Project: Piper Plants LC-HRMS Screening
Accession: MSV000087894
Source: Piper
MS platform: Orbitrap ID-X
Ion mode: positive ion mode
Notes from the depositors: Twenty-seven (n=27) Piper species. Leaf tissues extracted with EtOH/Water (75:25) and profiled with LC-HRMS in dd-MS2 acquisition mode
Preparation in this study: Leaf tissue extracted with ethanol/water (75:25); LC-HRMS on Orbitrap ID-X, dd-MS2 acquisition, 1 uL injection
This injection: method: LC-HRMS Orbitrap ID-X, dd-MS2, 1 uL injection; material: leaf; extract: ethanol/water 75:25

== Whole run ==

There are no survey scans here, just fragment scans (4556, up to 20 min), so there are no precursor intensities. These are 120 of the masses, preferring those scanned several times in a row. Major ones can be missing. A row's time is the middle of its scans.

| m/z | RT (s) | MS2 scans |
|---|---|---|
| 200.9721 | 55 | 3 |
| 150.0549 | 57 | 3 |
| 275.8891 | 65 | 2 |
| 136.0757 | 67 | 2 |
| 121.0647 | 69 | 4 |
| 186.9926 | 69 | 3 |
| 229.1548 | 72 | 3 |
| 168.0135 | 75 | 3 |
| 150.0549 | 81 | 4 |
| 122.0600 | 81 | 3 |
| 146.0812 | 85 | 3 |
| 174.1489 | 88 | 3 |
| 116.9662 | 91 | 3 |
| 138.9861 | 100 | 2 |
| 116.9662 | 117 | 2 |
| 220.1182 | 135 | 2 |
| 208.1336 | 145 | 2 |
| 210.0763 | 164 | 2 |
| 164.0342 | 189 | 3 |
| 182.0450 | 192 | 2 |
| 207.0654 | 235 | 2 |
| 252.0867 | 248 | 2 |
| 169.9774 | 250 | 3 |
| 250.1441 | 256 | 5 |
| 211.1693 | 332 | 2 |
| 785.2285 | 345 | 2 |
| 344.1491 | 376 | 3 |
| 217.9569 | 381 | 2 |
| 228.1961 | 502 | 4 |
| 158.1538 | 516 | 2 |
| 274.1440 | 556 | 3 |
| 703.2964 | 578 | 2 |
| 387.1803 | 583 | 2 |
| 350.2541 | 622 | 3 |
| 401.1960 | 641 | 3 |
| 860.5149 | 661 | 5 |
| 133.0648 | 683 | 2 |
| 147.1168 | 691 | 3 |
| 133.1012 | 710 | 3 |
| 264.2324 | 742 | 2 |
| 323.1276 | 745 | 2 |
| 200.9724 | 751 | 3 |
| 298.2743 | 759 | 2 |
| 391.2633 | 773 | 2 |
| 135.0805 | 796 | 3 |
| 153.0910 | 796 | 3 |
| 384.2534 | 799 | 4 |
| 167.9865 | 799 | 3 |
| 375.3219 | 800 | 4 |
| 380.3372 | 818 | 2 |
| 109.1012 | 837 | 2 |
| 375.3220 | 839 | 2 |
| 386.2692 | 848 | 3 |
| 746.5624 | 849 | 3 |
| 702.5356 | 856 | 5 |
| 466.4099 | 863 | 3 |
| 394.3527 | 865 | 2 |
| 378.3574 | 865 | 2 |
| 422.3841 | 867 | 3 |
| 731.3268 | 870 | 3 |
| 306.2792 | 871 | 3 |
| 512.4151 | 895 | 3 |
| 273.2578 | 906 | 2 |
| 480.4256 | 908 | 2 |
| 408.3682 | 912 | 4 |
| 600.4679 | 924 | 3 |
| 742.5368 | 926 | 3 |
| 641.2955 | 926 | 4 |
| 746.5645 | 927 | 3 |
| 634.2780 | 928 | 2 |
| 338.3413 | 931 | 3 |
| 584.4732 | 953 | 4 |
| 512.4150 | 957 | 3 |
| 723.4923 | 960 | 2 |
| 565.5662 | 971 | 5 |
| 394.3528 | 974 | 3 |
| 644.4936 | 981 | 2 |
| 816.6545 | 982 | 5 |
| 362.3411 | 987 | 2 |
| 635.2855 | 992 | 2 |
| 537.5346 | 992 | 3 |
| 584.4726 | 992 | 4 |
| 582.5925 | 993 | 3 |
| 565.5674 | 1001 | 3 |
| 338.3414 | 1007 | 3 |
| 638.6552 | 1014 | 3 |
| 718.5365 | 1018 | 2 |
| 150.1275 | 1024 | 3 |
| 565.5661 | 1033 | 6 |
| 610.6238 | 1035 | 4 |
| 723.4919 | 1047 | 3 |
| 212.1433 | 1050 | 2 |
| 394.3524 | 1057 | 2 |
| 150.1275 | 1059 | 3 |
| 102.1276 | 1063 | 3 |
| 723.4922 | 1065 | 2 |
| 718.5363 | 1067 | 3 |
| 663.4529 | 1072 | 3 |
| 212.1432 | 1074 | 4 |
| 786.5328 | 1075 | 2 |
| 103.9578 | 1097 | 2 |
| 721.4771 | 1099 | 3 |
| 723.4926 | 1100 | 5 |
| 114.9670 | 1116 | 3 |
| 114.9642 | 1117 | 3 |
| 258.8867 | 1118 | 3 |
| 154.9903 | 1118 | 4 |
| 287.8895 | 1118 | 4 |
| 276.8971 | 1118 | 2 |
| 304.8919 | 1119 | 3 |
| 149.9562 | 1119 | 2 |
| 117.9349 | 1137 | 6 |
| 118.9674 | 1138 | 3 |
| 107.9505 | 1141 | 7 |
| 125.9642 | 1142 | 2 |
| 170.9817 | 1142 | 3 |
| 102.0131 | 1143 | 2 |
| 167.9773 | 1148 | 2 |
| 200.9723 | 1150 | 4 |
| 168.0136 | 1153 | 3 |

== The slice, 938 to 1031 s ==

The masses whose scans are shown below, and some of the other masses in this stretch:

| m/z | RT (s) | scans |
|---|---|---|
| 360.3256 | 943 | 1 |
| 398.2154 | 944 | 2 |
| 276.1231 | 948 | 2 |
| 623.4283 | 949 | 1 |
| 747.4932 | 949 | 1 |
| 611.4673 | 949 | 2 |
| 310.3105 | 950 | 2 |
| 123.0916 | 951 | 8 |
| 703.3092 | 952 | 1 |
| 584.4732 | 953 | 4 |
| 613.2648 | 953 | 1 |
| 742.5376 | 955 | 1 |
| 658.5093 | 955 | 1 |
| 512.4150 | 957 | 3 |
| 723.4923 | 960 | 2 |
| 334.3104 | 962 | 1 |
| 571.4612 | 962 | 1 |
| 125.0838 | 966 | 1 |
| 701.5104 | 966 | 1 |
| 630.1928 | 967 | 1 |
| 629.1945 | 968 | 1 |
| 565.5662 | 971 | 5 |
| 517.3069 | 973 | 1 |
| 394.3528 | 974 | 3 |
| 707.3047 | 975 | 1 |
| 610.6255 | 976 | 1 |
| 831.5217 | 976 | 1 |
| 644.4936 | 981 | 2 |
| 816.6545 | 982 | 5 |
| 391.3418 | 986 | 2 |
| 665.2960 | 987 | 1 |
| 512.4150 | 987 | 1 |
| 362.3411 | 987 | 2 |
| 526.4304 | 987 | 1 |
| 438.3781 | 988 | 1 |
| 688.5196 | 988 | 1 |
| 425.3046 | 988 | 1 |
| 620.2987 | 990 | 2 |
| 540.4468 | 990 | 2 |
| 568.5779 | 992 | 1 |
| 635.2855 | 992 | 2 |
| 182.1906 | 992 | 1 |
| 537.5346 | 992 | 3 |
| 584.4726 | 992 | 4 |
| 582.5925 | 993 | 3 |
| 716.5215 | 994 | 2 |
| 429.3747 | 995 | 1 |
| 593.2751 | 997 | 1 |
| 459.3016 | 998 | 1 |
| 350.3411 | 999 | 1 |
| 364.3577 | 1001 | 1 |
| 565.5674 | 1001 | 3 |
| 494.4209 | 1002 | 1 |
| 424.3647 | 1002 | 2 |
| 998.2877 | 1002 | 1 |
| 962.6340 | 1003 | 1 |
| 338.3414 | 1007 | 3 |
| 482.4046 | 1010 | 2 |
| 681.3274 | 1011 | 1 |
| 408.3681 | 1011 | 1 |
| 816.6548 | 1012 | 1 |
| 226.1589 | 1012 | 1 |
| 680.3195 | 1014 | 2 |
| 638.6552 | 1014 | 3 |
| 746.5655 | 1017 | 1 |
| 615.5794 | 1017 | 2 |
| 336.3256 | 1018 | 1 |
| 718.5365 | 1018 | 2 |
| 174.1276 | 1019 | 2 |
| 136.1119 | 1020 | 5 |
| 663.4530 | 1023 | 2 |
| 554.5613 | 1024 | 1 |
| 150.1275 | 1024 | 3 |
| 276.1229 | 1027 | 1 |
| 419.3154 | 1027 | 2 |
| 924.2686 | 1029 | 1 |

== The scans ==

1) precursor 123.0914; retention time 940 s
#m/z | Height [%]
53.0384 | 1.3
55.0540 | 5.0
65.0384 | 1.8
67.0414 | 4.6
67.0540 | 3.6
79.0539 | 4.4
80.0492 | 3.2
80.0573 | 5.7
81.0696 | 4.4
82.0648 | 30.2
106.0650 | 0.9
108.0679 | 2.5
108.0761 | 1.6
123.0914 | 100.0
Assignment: C7H10N2, [M+H]+: 2,3,5-Trimethylpyrazine or an isomer (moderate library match). Cc1cnc(C)c(C)n1.
Assigned peaks:
  53.0384: C4H5+
  55.0540: C4H7+
  80.0492: C5H6N+
  82.0648: C5H8N+
  123.0914: C7H11N2+ precursor

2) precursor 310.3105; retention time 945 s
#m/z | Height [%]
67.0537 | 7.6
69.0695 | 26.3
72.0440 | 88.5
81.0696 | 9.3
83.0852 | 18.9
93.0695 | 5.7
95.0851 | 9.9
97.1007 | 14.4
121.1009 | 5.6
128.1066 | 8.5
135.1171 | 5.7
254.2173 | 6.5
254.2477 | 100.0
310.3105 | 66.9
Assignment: The ion is C20H40NO+. Confidence 1.00.
Assigned peaks:
  67.0537: C5H7+
  69.0695: C5H9+
  72.0440: C3H6NO+
  81.0696: C6H9+
  83.0852: C6H11+
  93.0695: C7H9+
  95.0851: C7H11+
  97.1007: C7H13+
  121.1009: C9H13+
  128.1066: C7H14NO+
  135.1171: C10H15+
  254.2477: C16H32NO+
  310.3105: C20H40NO+ precursor

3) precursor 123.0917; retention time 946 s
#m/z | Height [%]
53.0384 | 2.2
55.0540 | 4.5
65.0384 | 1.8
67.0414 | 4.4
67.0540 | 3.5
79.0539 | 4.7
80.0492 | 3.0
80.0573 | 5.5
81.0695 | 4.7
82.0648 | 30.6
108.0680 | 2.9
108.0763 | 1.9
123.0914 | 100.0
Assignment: Formula C7H10N2, ion [M+H]+. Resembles 2,3,5-Trimethylpyrazine (n1cc(C)nc(C)c1C) but not peak for peak; possibly an isomer.
Assigned peaks:
  53.0384: C4H5+
  55.0540: C4H7+
  80.0492: C5H6N+
  82.0648: C5H8N+
  123.0914: C7H11N2+ precursor

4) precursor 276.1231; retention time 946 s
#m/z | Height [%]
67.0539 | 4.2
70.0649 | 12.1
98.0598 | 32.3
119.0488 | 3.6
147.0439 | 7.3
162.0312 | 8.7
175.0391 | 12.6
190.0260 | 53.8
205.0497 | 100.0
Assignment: Ion C15H18NO4+, likely [M+H]+ of C15H17NO4; structure open. Confidence 0.99.
Candidates for C15H17NO4 [M+H]+, with the chance of each:
  COc1cc2c(cc1C=CC(=O)N1CCCC1)OCO2 (0.49)
  COc1cc(C=CC(=O)N2CCCC2)cc2c1OCO2 (0.05)
  not listed (0.46)
Assigned peaks:
  67.0539: C5H7+
  70.0649: C4H8N+
  98.0598: C5H8NO+
  147.0439: C9H7O2+
  175.0391: C10H7O3+
  190.0260: C10H6O4+•
  205.0497: C11H9O4+

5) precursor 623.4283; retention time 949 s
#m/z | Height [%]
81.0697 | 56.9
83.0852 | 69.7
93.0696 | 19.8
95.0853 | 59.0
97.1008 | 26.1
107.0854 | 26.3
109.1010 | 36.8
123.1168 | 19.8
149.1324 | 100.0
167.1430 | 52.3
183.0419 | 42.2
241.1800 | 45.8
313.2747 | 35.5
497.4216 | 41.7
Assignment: Tentative composition C32H64O9P+. Confidence 0.58.
Assigned peaks:
  81.0697: C6H9+
  83.0852: C6H11+
  93.0696: C7H9+
  95.0853: C7H11+
  97.1008: C7H13+
  107.0854: C8H11+
  109.1010: C8H13+
  123.1168: C9H15+
  149.1324: C11H17+
  167.1430: C11H19O+
  183.0419: C5H12O5P+
  241.1800: C14H25O3+

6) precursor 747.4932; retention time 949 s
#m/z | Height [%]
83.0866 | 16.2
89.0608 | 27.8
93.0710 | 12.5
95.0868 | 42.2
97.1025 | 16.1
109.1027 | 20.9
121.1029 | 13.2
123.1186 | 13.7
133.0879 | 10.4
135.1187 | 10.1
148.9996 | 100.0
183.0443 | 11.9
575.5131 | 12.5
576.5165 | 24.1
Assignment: The ion is C41H73NaO8P+. This ion alone may not settle the call.

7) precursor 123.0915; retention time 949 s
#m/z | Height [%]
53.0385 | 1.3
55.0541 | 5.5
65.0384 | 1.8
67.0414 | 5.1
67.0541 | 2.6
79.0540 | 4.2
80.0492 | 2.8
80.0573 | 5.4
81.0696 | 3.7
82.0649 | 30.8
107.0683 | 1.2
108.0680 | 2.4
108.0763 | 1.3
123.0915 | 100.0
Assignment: Level 3: C7H10N2 | [M+H]+ | 2,3,5-Trimethylpyrazine or isomer | Cc1cnc(C)c(C)n1.
Assigned peaks:
  53.0385: C4H5+
  55.0541: C4H7+
  80.0492: C5H6N+
  82.0649: C5H8N+
  123.0915: C7H11N2+ precursor

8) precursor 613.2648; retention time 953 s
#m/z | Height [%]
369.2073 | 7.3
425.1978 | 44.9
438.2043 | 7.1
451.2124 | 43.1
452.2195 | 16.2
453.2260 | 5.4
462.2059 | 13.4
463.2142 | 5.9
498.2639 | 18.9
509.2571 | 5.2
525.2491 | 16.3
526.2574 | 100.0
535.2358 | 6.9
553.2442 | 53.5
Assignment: Neutral losses: C2H4O2 to 553.2442, C6H10O5 to 451.2124. Formula candidates: C28H46NaO11S+, score 0.45.

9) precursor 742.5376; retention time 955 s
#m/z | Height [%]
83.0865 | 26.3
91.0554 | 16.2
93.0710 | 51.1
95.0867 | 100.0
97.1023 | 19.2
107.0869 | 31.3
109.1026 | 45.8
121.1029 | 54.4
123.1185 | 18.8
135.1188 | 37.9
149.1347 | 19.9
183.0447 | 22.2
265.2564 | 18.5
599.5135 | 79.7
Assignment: The ion is C41H77NO8P+.

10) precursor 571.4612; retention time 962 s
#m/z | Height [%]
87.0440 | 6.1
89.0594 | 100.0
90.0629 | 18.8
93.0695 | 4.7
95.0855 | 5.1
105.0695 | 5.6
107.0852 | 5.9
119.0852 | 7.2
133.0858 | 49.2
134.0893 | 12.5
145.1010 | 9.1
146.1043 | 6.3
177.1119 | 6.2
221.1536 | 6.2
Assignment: By mass alone: 145.1010 C11H13+, 133.0858 C6H13O3+, 119.0852 C9H11+, 107.0852 C8H11+, 105.0695 C8H9+, 95.0855 C7H11+, 89.0594 C4H9O2+, 87.0440 C4H7O2+. Often a marker: 133.0858 (polyethylene glycol unit), 89.0594 (polyethylene glycol unit); isomers are possible.

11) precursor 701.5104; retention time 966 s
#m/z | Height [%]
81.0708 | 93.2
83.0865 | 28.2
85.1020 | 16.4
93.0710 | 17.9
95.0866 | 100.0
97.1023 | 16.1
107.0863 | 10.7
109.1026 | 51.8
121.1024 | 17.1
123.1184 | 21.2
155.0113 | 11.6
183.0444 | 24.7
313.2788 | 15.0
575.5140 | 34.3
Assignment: Tentative composition C39H74O8P+.

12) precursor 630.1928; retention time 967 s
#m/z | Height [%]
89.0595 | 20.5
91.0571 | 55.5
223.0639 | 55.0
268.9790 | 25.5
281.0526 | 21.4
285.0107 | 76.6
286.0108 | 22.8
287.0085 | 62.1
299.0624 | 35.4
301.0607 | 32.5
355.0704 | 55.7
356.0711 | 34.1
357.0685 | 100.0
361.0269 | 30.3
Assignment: By mass alone: 89.0595 C4H9O2+. Often a marker: 89.0595 (polyethylene glycol unit); isomers are possible.

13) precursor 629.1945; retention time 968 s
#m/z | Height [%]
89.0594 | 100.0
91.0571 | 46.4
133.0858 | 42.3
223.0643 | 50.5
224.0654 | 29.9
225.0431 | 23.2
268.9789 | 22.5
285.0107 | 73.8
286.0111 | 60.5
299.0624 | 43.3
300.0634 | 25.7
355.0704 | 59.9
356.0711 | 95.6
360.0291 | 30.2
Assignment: By mass alone: 133.0858 C6H13O3+, 89.0594 C4H9O2+. Often a marker: 133.0858 (polyethylene glycol unit), 89.0594 (polyethylene glycol unit); isomers are possible.

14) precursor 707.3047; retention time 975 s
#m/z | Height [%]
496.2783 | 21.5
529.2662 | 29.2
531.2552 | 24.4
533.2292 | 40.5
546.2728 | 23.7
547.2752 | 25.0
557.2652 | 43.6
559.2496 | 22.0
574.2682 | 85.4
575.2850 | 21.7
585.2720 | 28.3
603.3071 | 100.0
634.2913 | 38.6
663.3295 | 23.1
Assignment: Unknown.

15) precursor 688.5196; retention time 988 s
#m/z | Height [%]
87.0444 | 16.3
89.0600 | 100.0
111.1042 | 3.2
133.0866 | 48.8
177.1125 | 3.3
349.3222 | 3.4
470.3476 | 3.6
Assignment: Ion C34H74NO12+, likely [M+NH4]+ of C34H70O12; structure open. Confidence 0.86. Class: Organooxygen compounds.
Candidates for C34H70O12 [M+NH4]+, with the chance of each:
  CCCCCCCCCCCCOCCOCCOCCOCCOCCOCCOCCOCCOCCOCCOCCO (0.19)
  CCCCCCCCCCC(C)OCCOCCOCCOCCOCCOCCOCCOCCOCCOCCOCCO (in silico) (0.04)
  not listed (0.77)
Assigned peaks:
  87.0444: C4H7O2+
  89.0600: C4H9O2+

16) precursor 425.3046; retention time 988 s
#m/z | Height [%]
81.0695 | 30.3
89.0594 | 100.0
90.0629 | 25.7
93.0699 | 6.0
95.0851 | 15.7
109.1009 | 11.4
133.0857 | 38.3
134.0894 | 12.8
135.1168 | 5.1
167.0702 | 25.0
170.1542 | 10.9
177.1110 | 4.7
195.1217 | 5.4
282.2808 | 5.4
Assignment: Tentative composition C28H41O3+. Confidence 0.55.
Assigned peaks:
  81.0695: C6H9+
  93.0699: C7H9+
  95.0851: C7H11+
  109.1009: C8H13+
  135.1168: C10H15+
  167.0702: C9H11O3+

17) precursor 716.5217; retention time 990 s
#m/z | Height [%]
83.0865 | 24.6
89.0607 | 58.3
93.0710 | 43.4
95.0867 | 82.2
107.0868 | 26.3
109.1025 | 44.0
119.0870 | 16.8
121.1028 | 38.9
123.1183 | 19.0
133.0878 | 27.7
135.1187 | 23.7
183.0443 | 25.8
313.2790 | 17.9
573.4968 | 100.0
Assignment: Tentative composition C39H75NO8P+.

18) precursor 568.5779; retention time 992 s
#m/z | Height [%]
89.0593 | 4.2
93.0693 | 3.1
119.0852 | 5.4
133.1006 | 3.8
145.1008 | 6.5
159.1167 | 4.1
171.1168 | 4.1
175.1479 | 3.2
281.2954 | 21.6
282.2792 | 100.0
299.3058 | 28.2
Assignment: By mass alone: 145.1008 C11H13+, 119.0852 C9H11+. Formula candidates: C35H74N3O2+, score 0.21.

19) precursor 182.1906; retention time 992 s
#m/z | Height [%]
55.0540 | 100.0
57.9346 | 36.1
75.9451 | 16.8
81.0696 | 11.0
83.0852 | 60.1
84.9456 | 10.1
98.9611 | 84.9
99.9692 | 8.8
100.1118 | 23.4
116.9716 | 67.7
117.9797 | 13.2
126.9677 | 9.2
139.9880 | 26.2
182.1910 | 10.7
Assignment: The ion is C12H24N+. Some main peaks are unassigned, so the spectrum may be mixed.

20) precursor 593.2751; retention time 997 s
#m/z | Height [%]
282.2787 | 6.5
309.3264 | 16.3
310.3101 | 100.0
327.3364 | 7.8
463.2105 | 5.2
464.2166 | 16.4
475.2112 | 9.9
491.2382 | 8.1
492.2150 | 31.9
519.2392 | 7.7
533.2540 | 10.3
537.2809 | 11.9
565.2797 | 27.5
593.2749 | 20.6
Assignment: Neutral losses: CO to 565.2797, C2H4O2 to 533.2540.

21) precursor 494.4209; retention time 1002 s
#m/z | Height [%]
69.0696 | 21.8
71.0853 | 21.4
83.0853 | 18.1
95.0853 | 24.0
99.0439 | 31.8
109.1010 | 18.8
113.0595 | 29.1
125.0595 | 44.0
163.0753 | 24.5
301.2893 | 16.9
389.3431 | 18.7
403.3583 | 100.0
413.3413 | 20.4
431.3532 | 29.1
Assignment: Ion C30H56NO4+, likely [M+NH4]+ of C30H52O4; structure open. Confidence 0.88.
Assigned peaks:
  69.0696: C5H9+
  71.0853: C5H11+
  83.0853: C6H11+
  95.0853: C7H11+
  99.0439: C5H7O2+
  109.1010: C8H13+
  113.0595: C6H9O2+
  125.0595: C7H9O2+
  163.0753: C10H11O2+
  301.2893: C22H37+
  413.3413: C28H45O2+

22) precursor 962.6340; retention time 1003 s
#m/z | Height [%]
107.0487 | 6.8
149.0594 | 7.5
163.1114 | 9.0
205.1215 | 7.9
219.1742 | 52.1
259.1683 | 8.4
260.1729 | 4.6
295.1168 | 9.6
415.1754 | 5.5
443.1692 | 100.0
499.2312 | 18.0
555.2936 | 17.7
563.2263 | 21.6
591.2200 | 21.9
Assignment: Tentatively CC(C)(C)c1cc(CCC(=O)OCC(COC=O)(COC(=O)CCc2cc(C(C)(C)C)c(O)c(C(C)(C)C)c2)COC(=O)CCc2cc(C(C)(C)C)c(O)c(C(C)(C)C)c2)cc(C(C)(C)C)c1O (C57H84O11, [M+NH4]+). Confidence 0.59.
Candidates for C57H84O11 [M+NH4]+, with the chance of each:
  CC(C)(C)c1cc(CCC(=O)OCC(COC=O)(COC(=O)CCc2cc(C(C)(C)C)c(O)c(C(C)(C)C)c2)COC(=O)CCc2cc(C(C)(C)C)c(O)c(C(C)(C)C)c2)cc(C(C)(C)C)c1O (0.59)
  not listed (0.41)
Assigned peaks:
  107.0487: C7H7O+
  149.0594: C9H9O2+
  163.1114: C11H15O+
  205.1215: C13H17O2+
  219.1742: C15H23O+
  259.1683: C17H23O2+
  295.1168: C15H19O6+
  415.1754: C23H27O7+
  443.1692: C24H27O8+
  499.2312: C28H35O8+
  555.2936: C32H43O8+
  563.2263: C32H35O9+

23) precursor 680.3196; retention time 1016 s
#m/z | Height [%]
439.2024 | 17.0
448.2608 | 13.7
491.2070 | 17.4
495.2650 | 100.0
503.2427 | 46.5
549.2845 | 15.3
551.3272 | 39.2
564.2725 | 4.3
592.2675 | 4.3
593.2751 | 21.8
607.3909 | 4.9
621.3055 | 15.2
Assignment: Formula candidates: C34H51NO11P+, score 0.09.

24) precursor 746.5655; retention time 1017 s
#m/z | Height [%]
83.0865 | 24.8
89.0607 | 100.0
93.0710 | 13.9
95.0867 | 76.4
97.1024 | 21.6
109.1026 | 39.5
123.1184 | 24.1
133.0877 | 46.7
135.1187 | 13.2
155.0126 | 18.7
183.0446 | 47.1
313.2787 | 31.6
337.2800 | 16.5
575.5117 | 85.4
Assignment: Tentative composition C37H80NO13+. This scan alone may not settle the call.

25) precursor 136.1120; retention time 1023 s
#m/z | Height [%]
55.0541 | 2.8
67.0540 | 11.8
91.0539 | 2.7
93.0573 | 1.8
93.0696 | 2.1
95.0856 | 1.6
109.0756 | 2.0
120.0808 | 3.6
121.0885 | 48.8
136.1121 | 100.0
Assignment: The ion is C9H14N+. Confidence 1.00.
Assigned peaks:
  55.0541: C4H7+
  67.0540: C5H7+
  91.0539: C7H7+
  93.0696: C7H9+
  120.0808: C8H10N+
  121.0885: C8H11N+•
  136.1121: C9H14N+ precursor

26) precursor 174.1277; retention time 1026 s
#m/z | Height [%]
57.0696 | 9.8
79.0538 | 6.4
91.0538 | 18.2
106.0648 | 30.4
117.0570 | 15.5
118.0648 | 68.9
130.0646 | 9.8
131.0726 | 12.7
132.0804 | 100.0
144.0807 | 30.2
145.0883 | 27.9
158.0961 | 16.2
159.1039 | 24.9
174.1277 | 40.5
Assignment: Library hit: 2,2,4-Trimethyl-1,2-dihydroquinoline; C12H15N; [M+H]+; CC1=CC(C)(C)Nc2ccccc21.
Assigned peaks:
  57.0696: C4H9+
  79.0538: C6H7+
  91.0538: C7H7+
  106.0648: C7H8N+
  117.0570: C8H7N+•
  118.0648: C8H8N+
  130.0646: C9H8N+
  131.0726: C9H9N+•
  132.0804: C9H10N+
  144.0807: C10H10N+
  145.0883: C10H11N+•
  158.0961: C11H12N+
  159.1039: C11H13N+•
  174.1277: C12H16N+ precursor

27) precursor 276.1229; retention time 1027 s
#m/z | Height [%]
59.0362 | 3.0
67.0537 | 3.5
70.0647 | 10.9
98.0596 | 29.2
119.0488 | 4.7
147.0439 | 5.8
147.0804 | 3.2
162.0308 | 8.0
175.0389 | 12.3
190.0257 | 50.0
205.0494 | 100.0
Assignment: Ion C15H18NO4+, likely [M+H]+ of C15H17NO4; structure open. Confidence 0.99.
Candidates for C15H17NO4 [M+H]+, with the chance of each:
  COc1cc2c(cc1C=CC(=O)N1CCCC1)OCO2 (0.49)
  COc1cc(C=CC(=O)N2CCCC2)cc2c1OCO2 (0.05)
  not listed (0.46)
Assigned peaks:
  70.0647: C4H8N+
  98.0596: C5H8NO+
  119.0488: C8H7O+
  147.0439: C9H7O2+
  175.0389: C10H7O3+
  190.0257: C10H6O4+•
  205.0494: C11H9O4+

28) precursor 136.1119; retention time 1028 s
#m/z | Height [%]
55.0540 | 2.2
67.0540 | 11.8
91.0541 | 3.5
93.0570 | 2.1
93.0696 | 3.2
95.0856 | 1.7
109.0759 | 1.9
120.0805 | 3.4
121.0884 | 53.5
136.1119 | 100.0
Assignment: The ion is C9H14N+. Confidence 1.00.
Assigned peaks:
  55.0540: C4H7+
  67.0540: C5H7+
  91.0541: C7H7+
  93.0696: C7H9+
  120.0805: C8H10N+
  121.0884: C8H11N+•
  136.1119: C9H14N+ precursor

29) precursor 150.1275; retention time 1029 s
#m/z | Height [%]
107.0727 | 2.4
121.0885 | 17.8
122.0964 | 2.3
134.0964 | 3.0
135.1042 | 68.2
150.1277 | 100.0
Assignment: The ion is C10H16N+. Confidence 1.00.
Assigned peaks:
  121.0885: C8H11N+•
  134.0964: C9H12N+
  135.1042: C9H13N+•
  150.1277: C10H16N+ precursor

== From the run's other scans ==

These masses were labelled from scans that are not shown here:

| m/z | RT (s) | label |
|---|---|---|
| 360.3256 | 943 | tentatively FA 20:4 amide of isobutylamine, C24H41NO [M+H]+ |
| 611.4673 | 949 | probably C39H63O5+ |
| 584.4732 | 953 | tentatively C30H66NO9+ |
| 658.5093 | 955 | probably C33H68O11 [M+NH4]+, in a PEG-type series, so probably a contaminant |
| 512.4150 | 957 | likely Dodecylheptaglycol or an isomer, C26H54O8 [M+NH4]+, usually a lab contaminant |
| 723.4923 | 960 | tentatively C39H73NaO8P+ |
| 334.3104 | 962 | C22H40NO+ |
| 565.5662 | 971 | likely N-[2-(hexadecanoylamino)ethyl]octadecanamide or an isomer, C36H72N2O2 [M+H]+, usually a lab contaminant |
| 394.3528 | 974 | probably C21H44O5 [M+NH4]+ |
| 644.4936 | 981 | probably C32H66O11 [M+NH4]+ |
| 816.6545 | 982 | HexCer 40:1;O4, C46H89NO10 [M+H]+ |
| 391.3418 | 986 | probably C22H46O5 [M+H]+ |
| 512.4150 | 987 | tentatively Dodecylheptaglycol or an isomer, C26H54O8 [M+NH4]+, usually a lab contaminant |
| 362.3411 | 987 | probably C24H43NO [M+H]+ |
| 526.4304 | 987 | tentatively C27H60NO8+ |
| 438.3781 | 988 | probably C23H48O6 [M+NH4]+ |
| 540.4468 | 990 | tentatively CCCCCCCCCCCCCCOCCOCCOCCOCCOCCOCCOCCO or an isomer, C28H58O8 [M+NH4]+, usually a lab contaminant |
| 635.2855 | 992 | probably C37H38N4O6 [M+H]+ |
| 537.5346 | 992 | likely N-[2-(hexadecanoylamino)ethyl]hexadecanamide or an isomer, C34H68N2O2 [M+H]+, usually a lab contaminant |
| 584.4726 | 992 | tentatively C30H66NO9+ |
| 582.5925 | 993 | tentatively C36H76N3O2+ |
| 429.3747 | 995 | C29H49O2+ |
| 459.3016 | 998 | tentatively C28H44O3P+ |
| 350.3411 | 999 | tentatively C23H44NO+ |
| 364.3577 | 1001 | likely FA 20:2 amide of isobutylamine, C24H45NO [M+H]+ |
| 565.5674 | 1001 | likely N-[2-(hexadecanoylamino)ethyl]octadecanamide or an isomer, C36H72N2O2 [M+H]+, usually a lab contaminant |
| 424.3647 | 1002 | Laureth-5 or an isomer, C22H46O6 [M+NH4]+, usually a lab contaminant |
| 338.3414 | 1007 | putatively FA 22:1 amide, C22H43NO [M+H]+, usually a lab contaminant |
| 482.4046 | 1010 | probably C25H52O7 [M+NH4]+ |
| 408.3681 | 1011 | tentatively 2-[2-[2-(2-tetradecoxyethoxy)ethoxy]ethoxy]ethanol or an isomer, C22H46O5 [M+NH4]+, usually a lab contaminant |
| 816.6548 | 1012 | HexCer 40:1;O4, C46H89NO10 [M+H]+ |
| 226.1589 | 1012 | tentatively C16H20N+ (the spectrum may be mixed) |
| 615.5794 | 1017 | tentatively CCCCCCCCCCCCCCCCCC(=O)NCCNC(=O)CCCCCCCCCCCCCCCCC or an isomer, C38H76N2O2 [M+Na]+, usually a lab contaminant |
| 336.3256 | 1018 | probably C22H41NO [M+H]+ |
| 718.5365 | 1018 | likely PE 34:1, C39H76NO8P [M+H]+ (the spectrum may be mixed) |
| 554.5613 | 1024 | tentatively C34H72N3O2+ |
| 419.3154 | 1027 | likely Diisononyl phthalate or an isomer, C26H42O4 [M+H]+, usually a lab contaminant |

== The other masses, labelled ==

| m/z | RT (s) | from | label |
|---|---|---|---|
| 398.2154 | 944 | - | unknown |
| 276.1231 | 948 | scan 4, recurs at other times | probably C15H17NO4 [M+H]+ (perhaps background, or a peak's tail) |
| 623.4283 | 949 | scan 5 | tentatively C32H64O9P+ |
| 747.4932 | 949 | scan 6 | probably C41H73NaO8P+ |
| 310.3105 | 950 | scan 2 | C20H40NO+ |
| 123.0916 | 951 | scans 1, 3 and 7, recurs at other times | tentatively 2,3,5-Trimethylpyrazine or an isomer, C7H10N2 [M+H]+ (perhaps background, or a peak's tail) |
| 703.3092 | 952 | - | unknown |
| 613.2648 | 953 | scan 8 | unknown |
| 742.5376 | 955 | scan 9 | probably C41H77NO8P+ |
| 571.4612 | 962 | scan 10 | unknown |
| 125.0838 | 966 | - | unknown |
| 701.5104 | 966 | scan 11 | tentatively C39H74O8P+ |
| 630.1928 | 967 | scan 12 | unknown |
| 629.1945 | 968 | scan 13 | unknown |
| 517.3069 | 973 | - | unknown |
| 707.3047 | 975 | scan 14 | unknown |
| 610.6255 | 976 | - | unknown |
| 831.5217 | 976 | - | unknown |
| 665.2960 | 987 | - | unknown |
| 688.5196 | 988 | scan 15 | probably C34H70O12 [M+NH4]+ |
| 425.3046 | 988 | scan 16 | tentatively C28H41O3+ |
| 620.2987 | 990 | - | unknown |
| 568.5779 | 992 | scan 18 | unknown |
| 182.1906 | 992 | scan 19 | probably C12H24N+ (the spectrum may be mixed) |
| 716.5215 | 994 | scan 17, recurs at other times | tentatively C39H75NO8P+ (perhaps background, or a peak's tail) |
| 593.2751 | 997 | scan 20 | unknown |
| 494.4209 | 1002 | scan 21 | probably C30H52O4 [M+NH4]+ |
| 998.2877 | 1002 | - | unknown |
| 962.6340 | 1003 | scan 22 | tentatively CC(C)(C)c1cc(CCC(=O)OCC(COC=O)(COC(=O)CCc2cc(C(C)(C)C)c(O)c(C(C)(C)C)c2)COC(=O)CCc2cc(C(C)(C)C)c(O)c(C(C)(C)C)c2)cc(C(C)(C)C)c1O, C57H84O11 [M+NH4]+, usually a lab contaminant |
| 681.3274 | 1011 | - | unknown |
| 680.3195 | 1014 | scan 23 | unknown |
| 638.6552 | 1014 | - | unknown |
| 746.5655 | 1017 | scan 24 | tentatively C37H80NO13+ |
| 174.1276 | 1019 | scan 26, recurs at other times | putatively 2,2,4-Trimethyl-1,2-dihydroquinoline, C12H15N [M+H]+, usually a lab contaminant (perhaps background, or a peak's tail) |
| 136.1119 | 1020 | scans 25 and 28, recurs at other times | C9H14N+ (perhaps background, or a peak's tail) |
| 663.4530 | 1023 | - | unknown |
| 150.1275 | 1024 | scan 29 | C10H16N+ |
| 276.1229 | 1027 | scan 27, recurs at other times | probably C15H17NO4 [M+H]+ (perhaps background, or a peak's tail) |
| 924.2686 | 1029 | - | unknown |